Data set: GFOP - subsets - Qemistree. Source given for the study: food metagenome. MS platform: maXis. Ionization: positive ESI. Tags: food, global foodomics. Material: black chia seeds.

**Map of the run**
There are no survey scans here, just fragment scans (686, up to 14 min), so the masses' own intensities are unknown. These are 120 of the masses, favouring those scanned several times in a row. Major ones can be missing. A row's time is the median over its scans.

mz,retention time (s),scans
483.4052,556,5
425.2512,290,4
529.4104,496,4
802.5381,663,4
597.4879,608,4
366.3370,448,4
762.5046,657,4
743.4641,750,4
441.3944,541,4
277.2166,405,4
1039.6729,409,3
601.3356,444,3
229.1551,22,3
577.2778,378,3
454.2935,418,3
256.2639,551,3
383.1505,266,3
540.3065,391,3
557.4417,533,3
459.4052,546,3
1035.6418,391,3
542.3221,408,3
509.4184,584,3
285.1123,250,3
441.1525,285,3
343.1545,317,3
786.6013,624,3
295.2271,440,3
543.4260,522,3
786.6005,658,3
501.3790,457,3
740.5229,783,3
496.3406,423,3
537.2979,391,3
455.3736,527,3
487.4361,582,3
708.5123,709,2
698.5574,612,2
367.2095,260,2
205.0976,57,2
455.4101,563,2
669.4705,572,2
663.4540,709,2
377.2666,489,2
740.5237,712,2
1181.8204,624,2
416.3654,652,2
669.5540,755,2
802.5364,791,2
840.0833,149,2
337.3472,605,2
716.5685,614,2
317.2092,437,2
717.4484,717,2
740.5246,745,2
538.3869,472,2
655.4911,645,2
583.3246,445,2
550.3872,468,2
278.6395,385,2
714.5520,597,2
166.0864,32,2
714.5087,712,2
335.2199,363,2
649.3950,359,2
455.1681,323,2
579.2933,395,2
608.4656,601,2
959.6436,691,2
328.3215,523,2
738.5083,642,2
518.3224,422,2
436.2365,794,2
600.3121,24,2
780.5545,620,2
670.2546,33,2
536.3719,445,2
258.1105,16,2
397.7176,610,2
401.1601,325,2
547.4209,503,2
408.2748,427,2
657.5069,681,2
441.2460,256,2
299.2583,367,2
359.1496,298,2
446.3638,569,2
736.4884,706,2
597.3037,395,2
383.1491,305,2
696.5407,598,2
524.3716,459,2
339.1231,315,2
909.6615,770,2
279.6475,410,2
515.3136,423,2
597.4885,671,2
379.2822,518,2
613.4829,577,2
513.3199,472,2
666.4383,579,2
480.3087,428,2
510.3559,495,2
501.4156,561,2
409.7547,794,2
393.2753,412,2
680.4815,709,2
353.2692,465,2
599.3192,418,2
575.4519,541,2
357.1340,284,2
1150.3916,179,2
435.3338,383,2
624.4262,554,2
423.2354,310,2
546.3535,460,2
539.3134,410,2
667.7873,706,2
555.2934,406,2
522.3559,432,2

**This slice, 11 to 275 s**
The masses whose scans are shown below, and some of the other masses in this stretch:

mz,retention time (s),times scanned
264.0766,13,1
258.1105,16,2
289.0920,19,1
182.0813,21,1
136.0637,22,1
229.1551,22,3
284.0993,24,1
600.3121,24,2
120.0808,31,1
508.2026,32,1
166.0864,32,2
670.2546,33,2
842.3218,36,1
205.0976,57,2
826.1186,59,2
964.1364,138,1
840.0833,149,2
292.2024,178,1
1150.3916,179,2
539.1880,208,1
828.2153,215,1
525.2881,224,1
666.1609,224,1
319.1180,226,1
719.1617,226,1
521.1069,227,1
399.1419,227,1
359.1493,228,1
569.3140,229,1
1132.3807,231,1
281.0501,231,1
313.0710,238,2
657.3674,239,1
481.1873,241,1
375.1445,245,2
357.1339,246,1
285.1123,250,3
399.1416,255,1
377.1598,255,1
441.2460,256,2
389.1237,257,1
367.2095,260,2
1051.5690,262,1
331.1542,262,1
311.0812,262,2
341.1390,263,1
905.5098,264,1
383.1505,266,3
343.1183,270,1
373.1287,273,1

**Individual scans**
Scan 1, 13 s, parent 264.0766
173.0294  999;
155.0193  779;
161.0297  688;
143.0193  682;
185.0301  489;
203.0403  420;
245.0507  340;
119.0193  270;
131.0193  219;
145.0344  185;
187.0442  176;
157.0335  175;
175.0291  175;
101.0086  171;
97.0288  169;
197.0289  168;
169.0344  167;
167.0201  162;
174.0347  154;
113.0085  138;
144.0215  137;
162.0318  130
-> Small ions: 97.0288 C5H5O2+.

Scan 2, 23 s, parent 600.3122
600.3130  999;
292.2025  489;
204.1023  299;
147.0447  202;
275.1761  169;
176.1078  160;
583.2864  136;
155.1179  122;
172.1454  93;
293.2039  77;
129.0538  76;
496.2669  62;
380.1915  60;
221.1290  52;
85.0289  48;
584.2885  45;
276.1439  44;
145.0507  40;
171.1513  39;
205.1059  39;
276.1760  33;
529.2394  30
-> Candidate ion formulas, none certain: C28H46N3O11+ 0.56. If C28H46N3O11+: fragments: 583.2864 C28H43N2O11+, 529.2394 C24H37N2O11+, 496.2669 C24H38N3O8+, 380.1915 C16H30NO9+, 292.2025 C16H26N3O2+, 276.1760 C20H22N+, 276.1439 C12H22NO6+, 275.1761 C16H23N2O2+, 221.1290 C12H17N2O2+, 204.1023 C12H14NO2+, 176.1078 C11H14NO+, 172.1454 C8H18N3O+, 155.1179 C8H15N2O+, 147.0447 C9H7O2+, 145.0507 C6H9O4+, 85.0289 C4H5O2+. Losses from the precursor: NH3 to 583.2864.

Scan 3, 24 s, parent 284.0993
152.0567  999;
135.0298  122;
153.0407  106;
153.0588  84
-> Likely formula C10H13N5O5 ([M+H]+, ion C10H14N5O5+). Estimated probability 1.00. Likely class: Purine nucleosides.
Chance of each structure for C10H13N5O5 [M+H]+: Guanosine, Nc1nc2c(ncn2C2OC(CO)C(O)C2O)c(=O)[nH]1, p=0.43 | not listed, p=0.57
Assigned peaks: 153.0407 C5H5N4O2+ | 152.0567 C5H6N5O+

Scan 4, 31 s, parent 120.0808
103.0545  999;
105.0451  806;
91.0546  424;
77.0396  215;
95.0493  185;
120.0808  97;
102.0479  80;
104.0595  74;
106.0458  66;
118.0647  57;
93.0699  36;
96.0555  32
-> Ion formula C8H10N+; adduct and structure open. May be an in-source fragment. Estimated probability 1.00.
Assigned peaks: 120.0808 C8H10N+ precursor | 103.0545 C8H7+ loss of NH3 | 91.0546 C7H7+ loss of CH3N | 77.0396 C6H5+ loss of C2H5N

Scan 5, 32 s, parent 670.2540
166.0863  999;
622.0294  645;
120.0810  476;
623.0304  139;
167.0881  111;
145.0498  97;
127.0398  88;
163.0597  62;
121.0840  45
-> Small ions: 145.0498 C6H9O4+, 120.0810 C8H10N+. Commonly read as 120.0810 (phenylalanine immonium), though other structures fit.

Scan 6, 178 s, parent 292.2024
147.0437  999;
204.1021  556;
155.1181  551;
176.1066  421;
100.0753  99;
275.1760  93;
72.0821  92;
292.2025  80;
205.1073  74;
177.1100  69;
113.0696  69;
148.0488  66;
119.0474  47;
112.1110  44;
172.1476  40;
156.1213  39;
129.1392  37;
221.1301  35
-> Ion formula C16H26N3O2+; adduct and structure open. Estimated probability 0.98.
Assigned peaks: 292.2025 C16H26N3O2+ precursor | 275.1760 C16H23N2O2+ loss of NH3 | 204.1021 C12H14NO2+ loss of C4H12N2 | 176.1066 C11H14NO+ | 155.1181 C8H15N2O+ | 147.0437 C9H7O2+ | 100.0753 C5H10NO+

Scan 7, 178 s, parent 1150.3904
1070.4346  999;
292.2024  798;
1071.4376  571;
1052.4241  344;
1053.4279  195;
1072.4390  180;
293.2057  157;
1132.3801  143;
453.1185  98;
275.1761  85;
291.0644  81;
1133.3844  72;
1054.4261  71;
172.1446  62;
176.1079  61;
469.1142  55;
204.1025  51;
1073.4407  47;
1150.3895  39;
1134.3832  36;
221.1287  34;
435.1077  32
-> Losses from the precursor: H2O to 1132.3801, SO3 to 1070.4346. Small ions: 172.1446 C8H18N3O+.

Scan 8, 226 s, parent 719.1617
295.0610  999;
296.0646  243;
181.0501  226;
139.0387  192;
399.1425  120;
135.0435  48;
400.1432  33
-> Best ion formula, uncertain: C36H31O16+. Estimated probability 0.70.
Chance of each structure for C36H30O16 [M+H]+: Rabdosiin, O=C(OC(Cc1ccc(O)c(O)c1)C(=O)O)C1=Cc2cc(O)c(O)cc2C(c2ccc(O)c(O)c2)C1C(=O)OC(Cc1ccc(O)c(O)c1)C(=O)O, p=0.17 | Salvianolic acid B, O=C(C=Cc1ccc(O)c2c1C(C(=O)OC(Cc1ccc(O)c(O)c1)C(=O)O)C(c1ccc(O)c(O)c1)O2)OC(Cc1ccc(O)c(O)c1)C(=O)O, p=0.04 | O=C(OC(Cc1ccc(O)c(O)c1)C(=O)O)C1=Cc2ccc(O)c(O)c2C(c2ccc(O)c(O)c2)C1C(=O)OC(Cc1ccc(O)c(O)c1)C(=O)O, p=0.03 | not listed, p=0.76
Assigned peaks: 295.0610 C17H11O5+ | 181.0501 C9H9O4+ | 139.0387 C7H7O3+ | 135.0435 C8H7O2+

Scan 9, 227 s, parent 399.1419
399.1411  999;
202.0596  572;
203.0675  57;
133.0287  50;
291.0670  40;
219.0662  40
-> Likely formula C20H24O7 ([M+Na]+, ion C20H24NaO7+). Estimated probability 0.97.
Chance of each structure for C20H24O7 [M+Na]+: COc1cc(C(O)C(CO)Oc2ccc(C=CCO)cc2OC)ccc1O, p=0.39 | not listed, p=0.61
Assigned peaks: 399.1411 C20H24NaO7+ precursor | 219.0662 C12H11O4+ | 203.0675 C10H12NaO3+ | 202.0596 C10H11NaO3+• | 133.0287 C8H5O2+

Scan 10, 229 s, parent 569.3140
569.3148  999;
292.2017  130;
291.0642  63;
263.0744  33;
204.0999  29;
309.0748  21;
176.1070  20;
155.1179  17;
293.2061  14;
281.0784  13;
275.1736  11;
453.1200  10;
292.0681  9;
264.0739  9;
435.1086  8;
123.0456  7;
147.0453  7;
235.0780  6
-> [M+Na]+ of C24H50O13, probably dodecaethylene glycol, OCCOCCOCCOCCOCCOCCOCCOCCOCCOCCOCCOCCO. Another ion of the same compound would help confirm this. Estimated probability 0.72.
Assigned peaks: 569.3148 C24H50NaO13+ precursor | 263.0744 C8H16NaO8+

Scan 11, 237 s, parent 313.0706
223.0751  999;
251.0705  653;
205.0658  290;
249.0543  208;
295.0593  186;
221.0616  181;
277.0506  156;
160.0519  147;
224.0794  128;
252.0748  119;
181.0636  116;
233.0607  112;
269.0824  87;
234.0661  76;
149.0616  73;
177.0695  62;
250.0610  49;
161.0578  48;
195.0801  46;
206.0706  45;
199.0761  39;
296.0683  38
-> Likely formula C17H12O6 ([M+H]+, ion C17H13O6+). Estimated probability 0.99.
Assigned peaks: 277.0506 C17H9O4+ loss of 2 H2O | 251.0705 C16H11O3+ loss of CH2O3 | 249.0543 C16H9O3+ loss of CH2O2 + H2O | 233.0607 C16H9O2+ loss of CH4O4 | 223.0751 C15H11O2+ loss of C2H2O4 | 205.0658 C15H9O+ | 195.0801 C14H11O+ | 177.0695 C14H9+ | 160.0519 C10H8O2+•

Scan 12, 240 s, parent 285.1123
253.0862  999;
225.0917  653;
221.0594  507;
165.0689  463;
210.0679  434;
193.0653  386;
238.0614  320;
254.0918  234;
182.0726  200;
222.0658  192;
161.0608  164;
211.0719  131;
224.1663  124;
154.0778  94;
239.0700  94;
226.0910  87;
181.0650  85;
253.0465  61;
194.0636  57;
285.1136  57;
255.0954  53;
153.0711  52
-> Ion formula C17H17O4+; adduct and structure open. Estimated probability 1.00.
Assigned peaks: 285.1136 C17H17O4+ precursor | 253.0862 C16H13O3+ loss of CH4O | 239.0700 C15H11O3+ loss of C2H6O | 225.0917 C15H13O2+ loss of C2H4O2 | 221.0594 C15H9O2+ | 210.0679 C14H10O2+• | 193.0653 C14H9O+ loss of C3H8O3 | 182.0726 C13H10O+• | 181.0650 C13H9O+ | 161.0608 C10H9O2+

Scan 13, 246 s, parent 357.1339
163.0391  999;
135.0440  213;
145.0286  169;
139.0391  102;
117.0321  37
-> Ion formula C20H21O6+; adduct and structure open. Estimated probability 0.98.
Assigned peaks: 163.0391 C9H7O3+ | 145.0286 C9H5O2+ | 139.0391 C7H7O3+ | 135.0440 C8H7O2+

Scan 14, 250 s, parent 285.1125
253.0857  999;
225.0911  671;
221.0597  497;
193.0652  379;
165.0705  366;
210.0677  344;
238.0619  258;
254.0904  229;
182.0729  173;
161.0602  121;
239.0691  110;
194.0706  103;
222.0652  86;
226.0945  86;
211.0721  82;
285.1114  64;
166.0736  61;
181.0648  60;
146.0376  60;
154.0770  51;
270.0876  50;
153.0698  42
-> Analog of 3,4,6-trimethoxyphenanthrene-2,7-diol (COc1cc2c(ccc3cc(O)c(OC)c(OC)c32)cc1O); mass difference -15.9949, -O. Likely C17H16O4, observed as [M+H]+. The link is tentative.
Assigned peaks: 285.1114 C17H17O4+ precursor | 253.0857 C16H13O3+ loss of CH4O | 238.0619 C15H10O3+• | 225.0911 C15H13O2+ loss of C2H4O2 | 210.0677 C14H10O2+• | 193.0652 C14H9O+ loss of C3H8O3 | 182.0729 C13H10O+• | 181.0648 C13H9O+ | 165.0705 C13H9+ | 153.0698 C12H9+

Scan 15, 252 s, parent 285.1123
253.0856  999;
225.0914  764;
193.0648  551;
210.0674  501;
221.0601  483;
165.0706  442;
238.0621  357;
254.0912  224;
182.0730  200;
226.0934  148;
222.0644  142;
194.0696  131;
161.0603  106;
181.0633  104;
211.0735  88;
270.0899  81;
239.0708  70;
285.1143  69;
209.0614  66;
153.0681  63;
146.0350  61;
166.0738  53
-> Ion formula C17H17O4+; adduct and structure open. May be an in-source fragment. Estimated probability 1.00.
Assigned peaks: 285.1143 C17H17O4+ precursor | 253.0856 C16H13O3+ loss of CH4O | 239.0708 C15H11O3+ loss of C2H6O | 238.0621 C15H10O3+• | 225.0914 C15H13O2+ loss of C2H4O2 | 221.0601 C15H9O2+ | 210.0674 C14H10O2+• | 193.0648 C14H9O+ loss of C3H8O3 | 182.0730 C13H10O+• | 165.0706 C13H9+ | 161.0603 C10H9O2+

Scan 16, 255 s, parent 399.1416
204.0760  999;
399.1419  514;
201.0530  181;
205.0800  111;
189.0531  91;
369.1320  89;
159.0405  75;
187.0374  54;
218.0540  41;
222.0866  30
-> Likely formula C20H24O7 ([M+Na]+, ion C20H24NaO7+). Estimated probability 0.99.
Chance of each structure for C20H24O7 [M+Na]+: COc1cc(C(=O)C(CO)Oc2ccc(CCCO)cc2OC)ccc1O (in silico), p=0.21 | not listed, p=0.79
Assigned peaks: 399.1419 C20H24NaO7+ precursor | 369.1320 C19H22NaO6+ loss of CH2O | 204.0760 C10H13NaO3+• | 201.0530 C10H10NaO3+ | 189.0531 C9H10NaO3+ | 187.0374 C9H8NaO3+

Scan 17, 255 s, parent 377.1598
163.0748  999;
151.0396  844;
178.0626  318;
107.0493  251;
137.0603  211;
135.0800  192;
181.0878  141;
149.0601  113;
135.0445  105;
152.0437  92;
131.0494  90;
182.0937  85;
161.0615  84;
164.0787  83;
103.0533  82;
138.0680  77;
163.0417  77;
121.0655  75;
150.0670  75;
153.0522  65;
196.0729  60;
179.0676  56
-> Elutes with scan 16, and the two masses fit one molecule, C20H24O7, as [M+Na]+ there and [M+H]+ here. The ion is then C20H25O7+.
Chance of each structure for C20H24O7 [M+H]+: COc1cc(C(=O)C(CO)Oc2ccc(CCCO)cc2OC)ccc1O (in silico), p=0.14 | not listed, p=0.86
Assigned peaks: 178.0626 C10H10O3+• | 163.0748 C10H11O2+ | 151.0396 C8H7O3+ | 149.0601 C9H9O2+ | 137.0603 C8H9O2+ | 135.0800 C9H11O+ | 135.0445 C8H7O2+ | 131.0494 C9H7O+ | 121.0655 C8H9O+ | 107.0493 C7H7O+

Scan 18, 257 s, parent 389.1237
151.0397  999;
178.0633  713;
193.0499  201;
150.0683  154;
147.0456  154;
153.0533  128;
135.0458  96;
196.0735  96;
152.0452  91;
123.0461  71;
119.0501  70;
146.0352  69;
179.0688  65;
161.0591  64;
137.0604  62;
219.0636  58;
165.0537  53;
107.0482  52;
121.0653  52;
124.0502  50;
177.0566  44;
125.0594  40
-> Small ions: 137.0604 C8H9O2+, 124.0502 C5H6N3O+, 121.0653 C8H9O+.

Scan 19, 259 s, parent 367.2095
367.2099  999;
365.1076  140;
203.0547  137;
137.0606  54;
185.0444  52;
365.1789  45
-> Ion formula C18H32NaO6+; adduct and structure open. A better scan would help confirm this. Estimated probability 0.93.
Assigned peaks: 367.2099 C18H32NaO6+ precursor | 203.0547 C8H11O6+ | 185.0444 C8H9O5+ | 137.0606 C8H9O2+

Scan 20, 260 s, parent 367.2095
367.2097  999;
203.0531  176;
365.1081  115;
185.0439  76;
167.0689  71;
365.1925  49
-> Ion formula C18H32NaO6+; adduct and structure open. Estimated probability 0.95.
Chance of each structure for C18H32O6 [M+Na]+: CC(C=CC1CCCCC1(C)C)OC1OC(CO)C(O)C(O)C1O, p=0.07 | 2-(2-dodecanoyloxypropanoyloxy)propanoic acid, CCCCCCCCCCCC(=O)OC(C)C(=O)OC(C)C(=O)O, p=0.03 | not listed, p=0.90
Assigned peaks: 367.2097 C18H32NaO6+ precursor | 203.0531 C6H12NaO6+ | 185.0439 C8H9O5+ | 167.0689 C7H12NaO3+

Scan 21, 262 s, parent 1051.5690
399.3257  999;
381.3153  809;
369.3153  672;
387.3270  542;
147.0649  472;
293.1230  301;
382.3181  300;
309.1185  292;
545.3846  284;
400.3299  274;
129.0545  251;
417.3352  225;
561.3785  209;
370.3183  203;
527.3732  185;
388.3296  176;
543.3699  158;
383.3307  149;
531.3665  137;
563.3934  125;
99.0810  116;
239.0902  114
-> Likely formula C51H86O22 ([M+H]+, ion C51H87O22+). Estimated probability 0.78. Likely class: Steroids and steroid derivatives.
Assigned peaks: 399.3257 C27H43O2+ | 387.3270 C26H43O2+ | 383.3307 C27H43O+ | 381.3153 C27H41O+ | 369.3153 C26H41O+ | 309.1185 C12H21O9+ | 293.1230 C12H21O8+ | 147.0649 C6H11O4+ | 129.0545 C6H9O3+ | 99.0810 C6H11O+

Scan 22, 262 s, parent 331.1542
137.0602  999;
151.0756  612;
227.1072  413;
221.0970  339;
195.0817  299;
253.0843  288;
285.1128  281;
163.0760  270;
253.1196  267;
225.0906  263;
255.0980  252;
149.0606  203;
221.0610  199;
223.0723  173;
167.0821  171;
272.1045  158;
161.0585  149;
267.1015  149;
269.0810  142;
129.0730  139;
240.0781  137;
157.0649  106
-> Likely formula C19H22O5 ([M+H]+, ion C19H23O5+). Estimated probability 0.91.
Assigned peaks: 285.1128 C17H17O4+ loss of C2H6O | 272.1045 C16H16O4+• | 269.0810 C16H13O4+ | 267.1015 C17H15O3+ | 240.0781 C15H12O3+• | 227.1072 C15H15O2+ | 225.0906 C15H13O2+ | 221.0970 C16H13O+ | 195.0817 C14H11O+ | 163.0760 C10H11O2+ | 157.0649 C11H9O+ | 151.0756 C9H11O2+ | 149.0606 C9H9O2+ | 137.0602 C8H9O2+

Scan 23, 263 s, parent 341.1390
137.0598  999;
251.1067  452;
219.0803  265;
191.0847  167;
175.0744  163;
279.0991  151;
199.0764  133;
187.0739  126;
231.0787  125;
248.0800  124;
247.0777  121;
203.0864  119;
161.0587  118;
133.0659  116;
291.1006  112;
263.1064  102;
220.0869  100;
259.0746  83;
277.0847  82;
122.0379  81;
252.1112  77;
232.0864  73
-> Ion formula C20H21O5+; adduct and structure open. A better scan would help confirm this. Estimated probability 0.98.
Chance of each structure for C20H22O6 [M+H-H2O]+: pinoresinol, COc1cc(C2OCC3C(c4ccc(O)c(OC)c4)OCC23)ccc1O, p=0.25 | COc1cc(C2c3cc(O)c(OC)cc3CC3C(O)OCC23)ccc1O, p=0.07 | not listed, p=0.68
Assigned peaks: 263.1064 C18H15O2+ loss of C2H6O3 | 251.1067 C17H15O2+ loss of C3H6O3 | 219.0803 C16H11O+ | 203.0864 C16H11+ | 199.0764 C13H11O2+ | 137.0598 C8H9O2+ | 133.0659 C9H9O+

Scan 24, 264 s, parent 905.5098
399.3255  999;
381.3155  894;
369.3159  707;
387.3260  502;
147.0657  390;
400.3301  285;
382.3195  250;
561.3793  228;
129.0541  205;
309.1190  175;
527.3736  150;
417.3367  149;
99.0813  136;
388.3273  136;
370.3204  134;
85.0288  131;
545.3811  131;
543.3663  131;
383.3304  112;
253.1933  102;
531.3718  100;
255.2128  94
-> [M+H]+ of C45H76O18; a weak lead is Alliosterol 1-(4''-galactosylrhamnoside) 16-galactoside, CC(C)CCC(O)C(C)C1C(OC2OC(CO)C(O)C(O)C2O)CC2C3CC=C4CC(O)CC(OC5OC(C)C(OC6OC(CO)C(O)C(O)C6O)C(O)C5O)C4(C)C3CCC21C or something close to it. Estimated probability 0.50. Likely class: Steroids and steroid derivatives.
Assigned peaks: 561.3793 C33H53O7+ | 527.3736 C33H51O5+ | 417.3367 C27H45O3+ | 399.3255 C27H43O2+ | 387.3260 C26H43O2+ | 383.3304 C27H43O+ | 381.3155 C27H41O+ | 369.3159 C26H41O+ | 309.1190 C12H21O9+ | 147.0657 C6H11O4+ | 129.0541 C6H9O3+ | 99.0813 C6H11O+ | 85.0288 C4H5O2+

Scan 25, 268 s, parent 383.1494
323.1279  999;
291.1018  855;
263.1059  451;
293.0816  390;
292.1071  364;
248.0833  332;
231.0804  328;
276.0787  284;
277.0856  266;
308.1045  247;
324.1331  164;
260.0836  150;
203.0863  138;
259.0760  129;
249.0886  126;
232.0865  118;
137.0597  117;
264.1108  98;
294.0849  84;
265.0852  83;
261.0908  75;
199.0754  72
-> Likely formula C22H22O6 ([M+H]+, ion C22H23O6+). Estimated probability 0.78.
Chance of each structure: COc1cc(-c2c(C)c(COC(C)=O)cc3cc(OC)c(O)cc23)ccc1O as [M+H]+ (in silico), p=0.07 | COc1cc(C2Oc3c(OC)cc(C=CCO)cc3C2COC(C)=O)ccc1O as [M+H-H2O]+ (in silico), p=0.03 | not listed, p=0.90
Assigned peaks: 323.1279 C20H19O4+ loss of C2H4O2 | 308.1045 C19H16O4+• | 293.0816 C18H13O4+ loss of C4H10O2 | 291.1018 C19H15O3+ loss of C3H8O3 | 277.0856 C18H13O3+ | 276.0787 C18H12O3+• | 261.0908 C18H13O2+ | 260.0836 C18H12O2+• | 248.0833 C17H12O2+• | 231.0804 C17H11O+ | 203.0863 C16H11+ | 199.0754 C13H11O2+ | 137.0597 C8H9O2+

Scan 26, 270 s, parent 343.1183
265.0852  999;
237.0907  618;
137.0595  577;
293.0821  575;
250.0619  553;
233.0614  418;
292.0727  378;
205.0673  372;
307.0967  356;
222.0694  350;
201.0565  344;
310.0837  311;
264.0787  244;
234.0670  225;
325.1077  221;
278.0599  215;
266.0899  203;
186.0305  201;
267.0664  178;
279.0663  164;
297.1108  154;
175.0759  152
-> Likely formula C19H18O6 ([M+H]+, ion C19H19O6+). Estimated probability 0.97.
Chance of each structure for C19H18O6 [M+H]+: Decarboxylated 8,5'-diferulic acid, COc1cc(C=Cc2cc(C=CC(=O)O)cc(OC)c2O)ccc1O, p=0.14 | COc1cc(C=Cc2cc(O)c(OC)cc2C=CC(=O)O)ccc1O, p=0.08 | not listed, p=0.78
Assigned peaks: 325.1077 C19H17O5+ loss of H2O | 310.0837 C18H14O5+• | 307.0967 C19H15O4+ loss of 2 H2O | 293.0821 C18H13O4+ | 292.0727 C18H12O4+• | 279.0663 C17H11O4+ | 267.0664 C16H11O4+ loss of C3H8O2 | 264.0787 C17H12O3+• | 250.0619 C16H10O3+• | 237.0907 C16H13O2+ | 234.0670 C16H10O2+• | 186.0305 C11H6O3+• | 175.0759 C11H11O2+ | 137.0595 C8H9O2+

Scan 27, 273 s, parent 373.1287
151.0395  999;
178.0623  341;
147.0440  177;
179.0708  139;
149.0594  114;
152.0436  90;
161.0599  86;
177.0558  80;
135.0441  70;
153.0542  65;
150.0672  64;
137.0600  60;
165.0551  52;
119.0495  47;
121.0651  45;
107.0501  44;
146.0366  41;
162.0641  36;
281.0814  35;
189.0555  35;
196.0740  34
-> Likely formula C20H20O7 ([M+H]+, ion C20H21O7+). Estimated probability 0.87.
Chance of each structure for C20H20O7 [M+H]+: COc1cc(C(=O)C(CO)Oc2ccc(C=CC=O)cc2OC)ccc1O (in silico), p=0.18 | not listed, p=0.82
Assigned peaks: 179.0708 C10H11O3+ | 178.0623 C10H10O3+• | 177.0558 C10H9O3+ | 165.0551 C9H9O3+ | 161.0599 C10H9O2+ | 153.0542 C8H9O3+ | 151.0395 C8H7O3+ | 149.0594 C9H9O2+ | 147.0440 C9H7O2+ | 137.0600 C8H9O2+ | 135.0441 C8H7O2+ | 121.0651 C8H9O+ | 119.0495 C8H7O+ | 107.0501 C7H7O+

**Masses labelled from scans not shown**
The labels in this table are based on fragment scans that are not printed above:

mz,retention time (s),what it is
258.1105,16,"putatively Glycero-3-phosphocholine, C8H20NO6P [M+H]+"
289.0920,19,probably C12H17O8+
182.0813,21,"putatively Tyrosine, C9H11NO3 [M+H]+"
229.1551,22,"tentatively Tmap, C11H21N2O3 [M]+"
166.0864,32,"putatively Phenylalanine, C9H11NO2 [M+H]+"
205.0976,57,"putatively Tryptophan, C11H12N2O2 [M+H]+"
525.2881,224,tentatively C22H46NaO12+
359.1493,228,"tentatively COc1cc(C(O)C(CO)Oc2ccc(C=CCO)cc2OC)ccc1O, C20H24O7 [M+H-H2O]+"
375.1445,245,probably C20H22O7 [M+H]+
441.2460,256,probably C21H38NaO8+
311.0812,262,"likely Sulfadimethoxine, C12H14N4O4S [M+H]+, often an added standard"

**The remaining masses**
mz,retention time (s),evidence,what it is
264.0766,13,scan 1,not assigned
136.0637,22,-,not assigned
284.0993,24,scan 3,probably C10H13N5O5 [M+H]+
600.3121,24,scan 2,not assigned
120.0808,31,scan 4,C8H10N+
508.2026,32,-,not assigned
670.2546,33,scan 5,not assigned
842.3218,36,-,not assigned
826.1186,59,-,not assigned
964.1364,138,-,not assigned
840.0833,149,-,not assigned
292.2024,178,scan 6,C16H26N3O2+
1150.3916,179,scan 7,not assigned
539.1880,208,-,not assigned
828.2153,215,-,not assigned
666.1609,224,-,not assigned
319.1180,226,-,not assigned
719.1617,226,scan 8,tentatively C36H31O16+
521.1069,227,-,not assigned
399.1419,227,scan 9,probably C20H24O7 [M+Na]+
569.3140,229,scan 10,"likely dodecaethylene glycol, C24H50O13 [M+Na]+, usually a lab contaminant"
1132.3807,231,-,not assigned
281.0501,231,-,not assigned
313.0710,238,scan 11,probably C17H12O6 [M+H]+
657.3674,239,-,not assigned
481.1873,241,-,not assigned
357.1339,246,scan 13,C20H21O6+
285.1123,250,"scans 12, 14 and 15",probably C17H16O4 [M+H]+
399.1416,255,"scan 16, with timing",probably [M+Na]+ of the molecule that gives 377.1598 (C20H24O7)
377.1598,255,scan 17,probably C20H24O7 [M+H]+
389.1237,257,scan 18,not assigned
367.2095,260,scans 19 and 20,probably C18H32NaO6+
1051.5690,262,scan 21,probably C51H86O22 [M+H]+
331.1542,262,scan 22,probably C19H22O5 [M+H]+
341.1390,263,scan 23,probably C20H21O5+
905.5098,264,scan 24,"tentatively Alliosterol 1-(4''-galactosylrhamnoside) 16-galactoside or an isomer, C45H76O18 [M+H]+"
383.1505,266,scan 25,probably C22H22O6 [M+H]+
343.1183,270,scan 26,probably C19H18O6 [M+H]+
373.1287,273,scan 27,probably C20H20O7 [M+H]+

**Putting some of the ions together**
- At 255 s, 2 masses probably come from one molecule, C20H24O7: 377.1598 [M+H]+ and 399.1416 [M+Na]+.